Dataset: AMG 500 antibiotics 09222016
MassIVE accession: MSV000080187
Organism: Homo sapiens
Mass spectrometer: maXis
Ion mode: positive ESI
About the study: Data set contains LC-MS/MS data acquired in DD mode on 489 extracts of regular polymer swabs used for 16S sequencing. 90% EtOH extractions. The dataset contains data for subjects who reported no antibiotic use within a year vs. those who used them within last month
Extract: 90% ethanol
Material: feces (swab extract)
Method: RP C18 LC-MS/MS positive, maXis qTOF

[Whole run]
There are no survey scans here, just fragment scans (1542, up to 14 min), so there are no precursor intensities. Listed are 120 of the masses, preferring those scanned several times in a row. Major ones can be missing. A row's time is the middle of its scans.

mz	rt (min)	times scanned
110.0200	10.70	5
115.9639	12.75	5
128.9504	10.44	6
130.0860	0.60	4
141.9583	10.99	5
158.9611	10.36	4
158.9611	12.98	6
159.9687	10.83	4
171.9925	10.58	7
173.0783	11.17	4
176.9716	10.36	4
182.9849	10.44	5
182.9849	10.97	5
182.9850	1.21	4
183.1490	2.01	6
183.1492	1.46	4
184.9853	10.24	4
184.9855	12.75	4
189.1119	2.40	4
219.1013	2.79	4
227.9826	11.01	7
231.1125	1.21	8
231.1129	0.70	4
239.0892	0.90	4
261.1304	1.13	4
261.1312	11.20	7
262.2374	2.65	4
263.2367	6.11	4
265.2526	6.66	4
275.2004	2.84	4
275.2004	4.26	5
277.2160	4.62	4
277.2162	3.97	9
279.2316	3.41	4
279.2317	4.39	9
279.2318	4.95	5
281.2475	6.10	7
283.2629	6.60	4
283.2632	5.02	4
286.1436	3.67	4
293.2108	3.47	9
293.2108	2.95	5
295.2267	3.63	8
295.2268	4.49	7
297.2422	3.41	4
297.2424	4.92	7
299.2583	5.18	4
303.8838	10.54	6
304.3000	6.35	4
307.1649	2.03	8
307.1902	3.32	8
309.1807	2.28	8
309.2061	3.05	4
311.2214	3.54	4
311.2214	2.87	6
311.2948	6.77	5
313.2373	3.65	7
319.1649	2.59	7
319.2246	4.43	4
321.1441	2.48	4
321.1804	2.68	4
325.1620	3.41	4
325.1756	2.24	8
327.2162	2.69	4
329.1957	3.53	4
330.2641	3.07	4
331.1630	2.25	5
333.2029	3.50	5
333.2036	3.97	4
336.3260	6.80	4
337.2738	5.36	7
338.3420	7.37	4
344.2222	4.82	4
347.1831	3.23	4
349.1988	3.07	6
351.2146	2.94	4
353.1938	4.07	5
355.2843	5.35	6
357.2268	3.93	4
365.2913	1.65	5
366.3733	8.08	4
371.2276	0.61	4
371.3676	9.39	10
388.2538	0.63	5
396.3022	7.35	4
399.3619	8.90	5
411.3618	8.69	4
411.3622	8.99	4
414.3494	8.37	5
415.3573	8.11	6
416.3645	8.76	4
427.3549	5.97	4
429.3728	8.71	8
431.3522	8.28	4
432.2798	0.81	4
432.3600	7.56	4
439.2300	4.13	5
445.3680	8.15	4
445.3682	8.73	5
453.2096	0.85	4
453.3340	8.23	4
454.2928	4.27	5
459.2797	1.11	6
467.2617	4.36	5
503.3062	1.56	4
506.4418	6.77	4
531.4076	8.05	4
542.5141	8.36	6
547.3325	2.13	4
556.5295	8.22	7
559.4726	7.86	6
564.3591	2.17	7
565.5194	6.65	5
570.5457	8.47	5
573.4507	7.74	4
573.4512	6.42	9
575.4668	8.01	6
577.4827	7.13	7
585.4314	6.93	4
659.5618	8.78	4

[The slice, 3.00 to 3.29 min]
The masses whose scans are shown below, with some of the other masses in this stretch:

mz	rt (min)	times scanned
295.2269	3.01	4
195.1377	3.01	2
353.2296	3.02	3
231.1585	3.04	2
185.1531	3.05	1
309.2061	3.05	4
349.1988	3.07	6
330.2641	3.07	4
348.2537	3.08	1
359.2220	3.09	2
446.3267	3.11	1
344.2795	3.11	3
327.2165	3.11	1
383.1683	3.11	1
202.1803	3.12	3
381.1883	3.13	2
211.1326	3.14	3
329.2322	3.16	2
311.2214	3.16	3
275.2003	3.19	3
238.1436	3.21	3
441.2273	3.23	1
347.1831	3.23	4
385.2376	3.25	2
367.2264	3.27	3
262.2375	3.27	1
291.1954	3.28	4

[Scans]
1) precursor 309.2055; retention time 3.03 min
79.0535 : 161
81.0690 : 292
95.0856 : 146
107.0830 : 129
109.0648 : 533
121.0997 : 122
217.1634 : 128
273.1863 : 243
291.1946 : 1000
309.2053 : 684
The ion is C18H29O4+. This ion alone may not settle the call. Estimated probability 0.94.
Peaks:
  309.2053 C18H29O4+ (precursor)
  291.1946 C18H27O3+ (loss of H2O)
  109.0648 C7H9O+
  95.0856 C7H11+
  81.0690 C6H9+
  79.0535 C6H7+

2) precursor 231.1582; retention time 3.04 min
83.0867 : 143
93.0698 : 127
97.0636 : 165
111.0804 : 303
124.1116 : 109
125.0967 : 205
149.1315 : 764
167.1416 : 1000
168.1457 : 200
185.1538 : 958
C12H23O4+; most likely C12H22O4 as [M+H]+. No structure assigned. A better scan would help confirm this. Estimated probability 0.92.
Peaks:
  185.1538 C11H21O2+ (loss of CH2O2)
  149.1315 C11H17+
  125.0967 C8H13O+ (loss of C4H10O3)
  111.0804 C7H11O+ (loss of C5H12O3)
  93.0698 C7H9+

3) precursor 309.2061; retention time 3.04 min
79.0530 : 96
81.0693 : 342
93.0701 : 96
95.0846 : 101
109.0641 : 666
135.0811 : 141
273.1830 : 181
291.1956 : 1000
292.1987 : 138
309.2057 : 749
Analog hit: FA 18:2;O3 | [M+H-2H2O]+ | delta +15.9949 | +O. That gives C18H29O4+. The scaffold is a hypothesis.
Peaks:
  309.2057 C18H29O4+ (precursor)
  291.1956 C18H27O3+ (loss of H2O)
  273.1830 C18H25O2+ (loss of 2 H2O)
  135.0811 C9H11O+ (loss of C9H18O3)
  109.0641 C7H9O+
  95.0846 C7H11+
  93.0701 C7H9+
  81.0693 C6H9+

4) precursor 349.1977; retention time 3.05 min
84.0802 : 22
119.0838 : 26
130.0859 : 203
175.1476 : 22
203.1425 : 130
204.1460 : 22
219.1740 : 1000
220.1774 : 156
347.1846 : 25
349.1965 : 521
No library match. Formula candidates: C16H33N2O2S2+, score 0.12. Low-mass fragments fit 130.0859 C6H12NO2+.

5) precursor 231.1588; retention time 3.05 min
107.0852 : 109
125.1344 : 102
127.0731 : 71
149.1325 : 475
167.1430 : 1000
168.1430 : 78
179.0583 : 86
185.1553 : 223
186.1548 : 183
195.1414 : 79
The ion is C12H23O4+. Estimated probability 1.00.
Peaks:
  167.1430 C11H19O+ (loss of CH2O2 + H2O)
  149.1325 C11H17+
  107.0852 C8H11+

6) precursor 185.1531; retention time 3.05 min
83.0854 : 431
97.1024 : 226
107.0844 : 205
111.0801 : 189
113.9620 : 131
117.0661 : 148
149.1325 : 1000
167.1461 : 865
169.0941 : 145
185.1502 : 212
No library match. No formula scored well. Losses from the precursor: 2 H2O to 149.1325. Low-mass fragments fit 111.0801 C7H11O+, 83.0854 C6H11+.

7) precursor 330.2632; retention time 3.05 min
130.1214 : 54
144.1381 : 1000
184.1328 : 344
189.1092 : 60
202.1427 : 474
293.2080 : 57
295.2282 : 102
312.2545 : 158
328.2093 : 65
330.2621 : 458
The ion is C18H36NO4+. A better scan would help confirm this. Estimated probability 0.96.
Peaks:
  330.2621 C18H36NO4+ (precursor)
  202.1427 C10H20NO3+ (loss of C8H16O)
  184.1328 C10H18NO2+ (loss of C8H18O2)

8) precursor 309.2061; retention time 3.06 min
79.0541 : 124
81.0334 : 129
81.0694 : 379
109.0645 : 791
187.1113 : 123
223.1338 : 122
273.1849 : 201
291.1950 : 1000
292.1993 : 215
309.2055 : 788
The ion is C18H29O4+. Estimated probability 1.00.
Peaks:
  309.2055 C18H29O4+ (precursor)
  291.1950 C18H27O3+ (loss of H2O)
  273.1849 C18H25O2+ (loss of 2 H2O)
  109.0645 C7H9O+
  81.0694 C6H9+
  81.0334 C5H5O+
  79.0541 C6H7+

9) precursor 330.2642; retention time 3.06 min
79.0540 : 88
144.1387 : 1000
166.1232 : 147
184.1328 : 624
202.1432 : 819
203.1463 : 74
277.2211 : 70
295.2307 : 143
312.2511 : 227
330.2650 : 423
The ion is C18H36NO4+. Estimated probability 0.98.
Peaks:
  330.2650 C18H36NO4+ (precursor)
  312.2511 C18H34NO3+ (loss of H2O)
  202.1432 C10H20NO3+ (loss of C8H16O)
  184.1328 C10H18NO2+ (loss of C8H18O2)
  166.1232 C10H16NO+
  144.1387 C8H18NO+ (loss of C10H18O3)
  79.0540 C6H7+

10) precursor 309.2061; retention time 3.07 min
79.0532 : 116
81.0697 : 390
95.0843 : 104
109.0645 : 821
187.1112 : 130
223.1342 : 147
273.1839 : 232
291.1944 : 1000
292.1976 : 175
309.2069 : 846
The ion is C18H29O4+. Estimated probability 1.00.
Peaks:
  309.2069 C18H29O4+ (precursor)
  291.1944 C18H27O3+ (loss of H2O)
  273.1839 C18H25O2+ (loss of 2 H2O)
  109.0645 C7H9O+
  95.0843 C7H11+
  81.0697 C6H9+
  79.0532 C6H7+

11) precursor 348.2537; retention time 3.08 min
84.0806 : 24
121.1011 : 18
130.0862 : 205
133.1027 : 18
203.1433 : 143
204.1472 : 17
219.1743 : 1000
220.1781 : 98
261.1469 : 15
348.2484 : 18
Tentative composition C21H34NO3+. Estimated probability 0.54.
Peaks:
  348.2484 C21H34NO3+ (precursor)
  219.1743 C15H23O+ (loss of C6H11NO2)
  203.1433 C14H19O+ (loss of C7H15NO2)
  130.0862 C6H12NO2+

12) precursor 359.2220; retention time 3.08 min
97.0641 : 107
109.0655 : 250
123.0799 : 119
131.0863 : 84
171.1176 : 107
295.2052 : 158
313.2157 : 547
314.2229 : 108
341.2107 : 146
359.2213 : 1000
C22H31O4+; most likely C22H30O4 as [M+H]+. No structure assigned. Estimated probability 0.94. Class: Steroids and steroid derivatives.
Peaks:
  359.2213 C22H31O4+ (precursor)
  341.2107 C22H29O3+ (loss of H2O)
  314.2229 C21H30O2+•
  313.2157 C21H29O2+ (loss of CH2O2)
  295.2052 C21H27O+ (loss of CH2O2 + H2O)
  123.0799 C8H11O+
  109.0655 C7H9O+
  97.0641 C6H9O+
Chance of each structure for C22H30O4 [M+H]+:
  CC(=O)C1(OC=O)CCC2C3CCC4=CC(=O)CCC4(C)C3CCC21C: 0.04
  CC1CC2C3CCC4=CC(=O)CCC4(C)C3CCC2(C)C1C(=O)C(=O)O: 0.04
  3-hydroxy-9-oxo-9,10-seco-23,24-bisnor-1,3,5-cholatrienoate, Cc1ccc(O)cc1CCC1C(=O)CCC2(C)C(C(C)C(=O)O)CCC12: 0.03
  CC(C(=O)O)C1CCC2C3CCC4=CC(=O)CCC4(C)C3CC(=O)C12C (in silico): 0.03
  something else: 0.86

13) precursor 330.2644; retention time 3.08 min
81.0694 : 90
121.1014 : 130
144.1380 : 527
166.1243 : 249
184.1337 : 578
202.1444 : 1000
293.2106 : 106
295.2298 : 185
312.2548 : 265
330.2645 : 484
The ion is C18H36NO4+. A better scan would help confirm this.

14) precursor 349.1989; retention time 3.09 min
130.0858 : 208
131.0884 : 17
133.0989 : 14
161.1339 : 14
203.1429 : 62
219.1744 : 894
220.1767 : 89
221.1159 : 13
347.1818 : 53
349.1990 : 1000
Tentative composition C20H29O5+. This spectrum alone may not be enough to confirm it. Estimated probability 0.58.
Peaks:
  349.1990 C20H29O5+ (precursor)
  219.1744 C15H23O+ (loss of C5H6O4)
  203.1429 C14H19O+ (loss of C6H10O4)

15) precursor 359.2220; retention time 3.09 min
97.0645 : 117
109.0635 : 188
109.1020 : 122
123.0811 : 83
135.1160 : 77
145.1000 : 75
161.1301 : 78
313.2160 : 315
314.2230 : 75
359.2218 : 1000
C22H31O4+; most likely C22H30O4 as [M+H]+. No structure assigned.

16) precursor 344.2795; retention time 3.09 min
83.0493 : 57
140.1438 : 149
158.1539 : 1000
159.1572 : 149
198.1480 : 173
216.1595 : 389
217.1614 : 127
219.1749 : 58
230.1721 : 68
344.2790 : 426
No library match. Formula candidates: C19H38NO4+, score 0.93. Top candidate: [M+H]+ of C19H37NO4. Assuming C19H38NO4+: fragments: 216.1595 C11H22NO3+, 198.1480 C11H20NO2+, 158.1539 C9H20NO+, 140.1438 C9H18N+, 83.0493 C5H7O+.

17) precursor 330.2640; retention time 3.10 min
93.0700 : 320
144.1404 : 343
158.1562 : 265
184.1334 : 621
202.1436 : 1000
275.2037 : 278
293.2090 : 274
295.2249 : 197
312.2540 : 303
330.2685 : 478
The ion is C18H36NO4+. Estimated probability 0.97.
Peaks:
  312.2540 C18H34NO3+ (loss of H2O)
  295.2249 C18H31O3+ (loss of H2O + NH3)
  202.1436 C10H20NO3+ (loss of C8H16O)
  184.1334 C10H18NO2+ (loss of C8H18O2)
  93.0700 C7H9+

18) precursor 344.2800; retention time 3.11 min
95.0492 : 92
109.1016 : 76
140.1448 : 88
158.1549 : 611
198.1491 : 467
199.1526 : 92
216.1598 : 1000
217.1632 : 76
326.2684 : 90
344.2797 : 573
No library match. No formula scored well. Low-mass fragments fit 109.1016 C8H13+, 95.0492 C6H7O+.

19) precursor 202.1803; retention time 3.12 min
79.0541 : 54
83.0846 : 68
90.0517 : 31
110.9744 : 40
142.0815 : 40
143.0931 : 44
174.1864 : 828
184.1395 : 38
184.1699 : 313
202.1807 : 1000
The ion is C11H24NO2+. A better scan would help confirm this.

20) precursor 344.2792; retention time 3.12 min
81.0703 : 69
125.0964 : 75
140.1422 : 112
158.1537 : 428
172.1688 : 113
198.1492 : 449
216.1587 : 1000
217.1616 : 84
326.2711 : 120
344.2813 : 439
The ion is C19H38NO4+. Estimated probability 0.98.
Peaks:
  344.2813 C19H38NO4+ (precursor)
  216.1587 C11H22NO3+ (loss of C8H16O)
  198.1492 C11H20NO2+ (loss of C8H18O2)
  172.1688 C10H22NO+ (loss of C9H16O3)
  158.1537 C9H20NO+ (loss of C10H18O3)
  140.1422 C9H18N+
  125.0964 C8H13O+
  81.0703 C6H9+

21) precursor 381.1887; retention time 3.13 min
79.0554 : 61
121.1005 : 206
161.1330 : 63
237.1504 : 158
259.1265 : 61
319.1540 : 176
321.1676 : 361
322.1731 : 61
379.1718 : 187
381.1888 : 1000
C18H30NaO7+; most likely C18H30O7 as [M+Na]+. No structure assigned.

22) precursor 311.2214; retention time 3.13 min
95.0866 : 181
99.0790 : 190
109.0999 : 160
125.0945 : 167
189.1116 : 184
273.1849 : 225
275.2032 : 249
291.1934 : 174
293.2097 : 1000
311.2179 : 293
The ion is C18H31O4+. Estimated probability 1.00.
Peaks:
  311.2179 C18H31O4+ (precursor)
  293.2097 C18H29O3+ (loss of H2O)
  189.1116 C9H17O4+ (loss of C9H14)
  109.0999 C8H13+

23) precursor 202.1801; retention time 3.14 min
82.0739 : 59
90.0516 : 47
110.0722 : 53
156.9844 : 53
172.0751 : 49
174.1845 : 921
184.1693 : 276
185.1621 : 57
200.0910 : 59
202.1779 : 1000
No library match. Formula candidates: C11H24NO2+, score 0.86. Top candidate: [M+H]+ of C11H23NO2. Assuming C11H24NO2+: assigned product ions: 184.1693 C11H22NO+, 174.1845 C10H24NO+. Losses from the precursor: H2O to 184.1693, CO to 174.1845.

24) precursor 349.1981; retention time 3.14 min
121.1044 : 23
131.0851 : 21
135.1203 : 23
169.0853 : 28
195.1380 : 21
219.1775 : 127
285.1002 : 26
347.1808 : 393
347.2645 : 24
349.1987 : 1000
Tentative composition C18H30NaO5+.

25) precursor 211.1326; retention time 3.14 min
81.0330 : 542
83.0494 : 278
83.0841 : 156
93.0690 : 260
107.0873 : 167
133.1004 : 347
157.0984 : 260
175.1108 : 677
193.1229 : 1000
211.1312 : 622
C12H19O3+; most likely C12H18O3 as [M+H]+. No structure assigned. Estimated probability 0.80.
Peaks:
  211.1312 C12H19O3+ (precursor)
  175.1108 C12H15O+ (loss of 2 H2O)
  133.1004 C10H13+ (loss of C2H6O3)
  93.0690 C7H9+ (loss of C5H10O3)
  83.0494 C5H7O+ (loss of C7H12O2)
  81.0330 C5H5O+ (loss of C7H14O2)
Chance of each structure for C12H18O3 [M+H]+:
  Jasmonic acid, CCC=CCC1C(=O)CCC1CC(=O)O: 0.19
  CC1C(=O)CCC2(C)C(=O)CCCC12O: 0.05
  something else: 0.76

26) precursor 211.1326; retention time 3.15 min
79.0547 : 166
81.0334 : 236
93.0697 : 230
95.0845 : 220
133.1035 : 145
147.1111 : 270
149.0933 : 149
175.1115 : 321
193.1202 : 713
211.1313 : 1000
C12H19O3+; most likely C12H18O3 as [M+H]+. No structure assigned.

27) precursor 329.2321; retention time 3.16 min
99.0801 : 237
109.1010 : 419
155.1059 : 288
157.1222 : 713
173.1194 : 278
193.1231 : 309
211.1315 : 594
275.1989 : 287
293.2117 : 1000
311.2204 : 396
C18H33O5+; most likely C18H32O5 as [M+H]+. No structure assigned. Estimated probability 0.84.
Peaks:
  311.2204 C18H31O4+ (loss of H2O)
  293.2117 C18H29O3+ (loss of 2 H2O)
  275.1989 C18H27O2+ (loss of 3 H2O)
  211.1315 C12H19O3+ (loss of C6H14O2)
  157.1222 C9H17O2+ (loss of C9H16O3)
  155.1059 C9H15O2+ (loss of C9H18O3)
  109.1010 C8H13+
  99.0801 C6H11O+

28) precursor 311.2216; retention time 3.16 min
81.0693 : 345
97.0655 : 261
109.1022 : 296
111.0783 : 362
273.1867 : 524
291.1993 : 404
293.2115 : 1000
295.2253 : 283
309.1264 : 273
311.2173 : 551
Appears at about the same time as scan 27, and the two masses fit one molecule, C18H32O5, as [M+H]+ there and [M+H-H2O]+ here. Going by this scan only: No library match. No formula scored well. Losses from the precursor: H2O to 293.2115. Low-mass fragments fit 81.0693 C6H9+.

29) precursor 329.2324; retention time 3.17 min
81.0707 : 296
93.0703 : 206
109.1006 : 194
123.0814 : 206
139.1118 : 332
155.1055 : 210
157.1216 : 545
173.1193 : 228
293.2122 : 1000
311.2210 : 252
Tentative composition C18H33O5+. This ion alone may not settle the call.

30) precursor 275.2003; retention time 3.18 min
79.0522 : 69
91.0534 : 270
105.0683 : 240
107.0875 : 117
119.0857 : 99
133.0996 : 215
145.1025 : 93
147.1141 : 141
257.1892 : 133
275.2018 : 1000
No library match. No formula scored well. Losses from the precursor: H2O to 257.1892. Low-mass fragments fit 119.0857 C9H11+, 91.0534 C7H7+. Commonly read as 91.0534 (benzyl or tropylium), though other structures fit.

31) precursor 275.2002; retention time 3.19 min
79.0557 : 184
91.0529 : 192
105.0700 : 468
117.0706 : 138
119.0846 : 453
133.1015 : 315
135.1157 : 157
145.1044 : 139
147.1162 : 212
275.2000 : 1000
The ion is C18H27O2+. A better scan would help confirm this. Estimated probability 0.96.
Peaks:
  275.2000 C18H27O2+ (precursor)
  147.1162 C11H15+ (loss of C7H12O2)
  135.1157 C10H15+ (loss of C8H12O2)
  133.1015 C10H13+ (loss of C8H14O2)
  119.0846 C9H11+ (loss of C9H16O2)
  117.0706 C9H9+ (loss of C9H18O2)
  105.0700 C8H9+ (loss of C10H18O2)

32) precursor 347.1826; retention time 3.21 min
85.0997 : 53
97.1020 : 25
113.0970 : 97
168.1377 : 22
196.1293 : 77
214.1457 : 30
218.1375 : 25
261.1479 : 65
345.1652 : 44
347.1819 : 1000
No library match. No formula scored well.

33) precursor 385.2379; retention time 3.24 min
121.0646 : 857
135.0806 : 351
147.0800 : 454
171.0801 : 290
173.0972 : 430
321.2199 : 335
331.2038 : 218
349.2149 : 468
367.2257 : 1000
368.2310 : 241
C24H33O4+; most likely C24H32O4 as [M+H]+. No structure assigned. Estimated probability 0.93.
Peaks:
  367.2257 C24H31O3+ (loss of H2O)
  349.2149 C24H29O2+ (loss of 2 H2O)
  331.2038 C24H27O+ (loss of 3 H2O)
  321.2199 C23H29O+ (loss of CH2O2 + H2O)
  171.0801 C12H11O+
  147.0800 C10H11O+
  135.0806 C9H11O+
  121.0646 C8H9O+
Chance of each structure for C24H32O4 [M+H]+:
  CC(CCC(=O)O)C1CCC2C3CCC4=CC(=O)C=CC4(C)C3CC(=O)C12C: 0.29
  CC12C=CC(=O)C=C1CCC1C2CCC2(C)C1C1CCC1C2(O)CCC(=O)O: 0.07
  something else: 0.64

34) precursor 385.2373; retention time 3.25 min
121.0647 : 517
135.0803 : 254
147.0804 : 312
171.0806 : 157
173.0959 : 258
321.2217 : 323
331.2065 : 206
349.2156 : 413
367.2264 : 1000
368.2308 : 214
C24H33O4+; most likely C24H32O4 as [M+H]+. No structure assigned. Estimated probability 0.95.
Peaks:
  367.2264 C24H31O3+ (loss of H2O)
  349.2156 C24H29O2+ (loss of 2 H2O)
  321.2217 C23H29O+ (loss of CH2O2 + H2O)
  173.0959 C12H13O+
  171.0806 C12H11O+
  147.0804 C10H11O+
  135.0803 C9H11O+
  121.0647 C8H9O+
Chance of each structure for C24H32O4 [M+H]+:
  CC(CCC(=O)O)C1CCC2C3CCC4=CC(=O)C=CC4(C)C3CC(=O)C12C: 0.29
  CC12C=CC(=O)C=C1CCC1C2CCC2(C)C1C1CCC1C2(O)CCC(=O)O: 0.07
  something else: 0.64

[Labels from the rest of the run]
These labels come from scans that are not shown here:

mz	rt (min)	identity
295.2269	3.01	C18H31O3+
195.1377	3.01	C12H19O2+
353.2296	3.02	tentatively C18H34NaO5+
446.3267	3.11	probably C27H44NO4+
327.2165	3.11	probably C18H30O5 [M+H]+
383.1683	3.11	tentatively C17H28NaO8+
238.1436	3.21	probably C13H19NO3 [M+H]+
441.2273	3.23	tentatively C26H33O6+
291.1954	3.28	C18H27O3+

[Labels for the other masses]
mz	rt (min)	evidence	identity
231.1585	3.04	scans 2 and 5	probably C12H22O4 [M+H]+
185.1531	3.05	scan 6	not assigned
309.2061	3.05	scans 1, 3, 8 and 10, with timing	probably [M+H-H2O]+ of the molecule that gives 327.2165 (C18H30O5)
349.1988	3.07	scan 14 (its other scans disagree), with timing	tentatively C20H29O5+, though it may just be [M+Na]+ of the molecule that gives 327.2165 (C18H30O5)
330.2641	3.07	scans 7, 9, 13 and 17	probably C18H36NO4+
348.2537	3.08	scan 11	tentatively C21H34NO3+
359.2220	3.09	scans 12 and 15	probably C22H30O4 [M+H]+
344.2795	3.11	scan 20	C19H38NO4+
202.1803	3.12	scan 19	probably C11H24NO2+
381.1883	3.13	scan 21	probably C18H30O7 [M+Na]+
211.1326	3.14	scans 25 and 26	probably C12H18O3 [M+H]+
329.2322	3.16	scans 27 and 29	probably C18H32O5 [M+H]+
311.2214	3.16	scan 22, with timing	probably [M+H-H2O]+ of the molecule that gives 329.2322 (C18H32O5)
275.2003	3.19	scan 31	probably C18H27O2+
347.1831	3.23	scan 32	not assigned
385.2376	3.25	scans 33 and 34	probably C24H32O4 [M+H]+
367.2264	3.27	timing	probably [M+H-H2O]+ of the molecule that gives 385.2376 (C24H32O4)
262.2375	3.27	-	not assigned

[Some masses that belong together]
- At 3.11 min, 2 masses probably come from one molecule, C18H30O5: 327.2165 [M+H]+ and 309.2061 [M+H-H2O]+.
- At 3.16 min, 2 masses probably come from one molecule, C18H32O5: 329.2322 [M+H]+ and 311.2214 [M+H-H2O]+.
- At 3.25 min, 2 masses probably come from one molecule, C24H32O4: 385.2376 [M+H]+ and 367.2264 [M+H-H2O]+.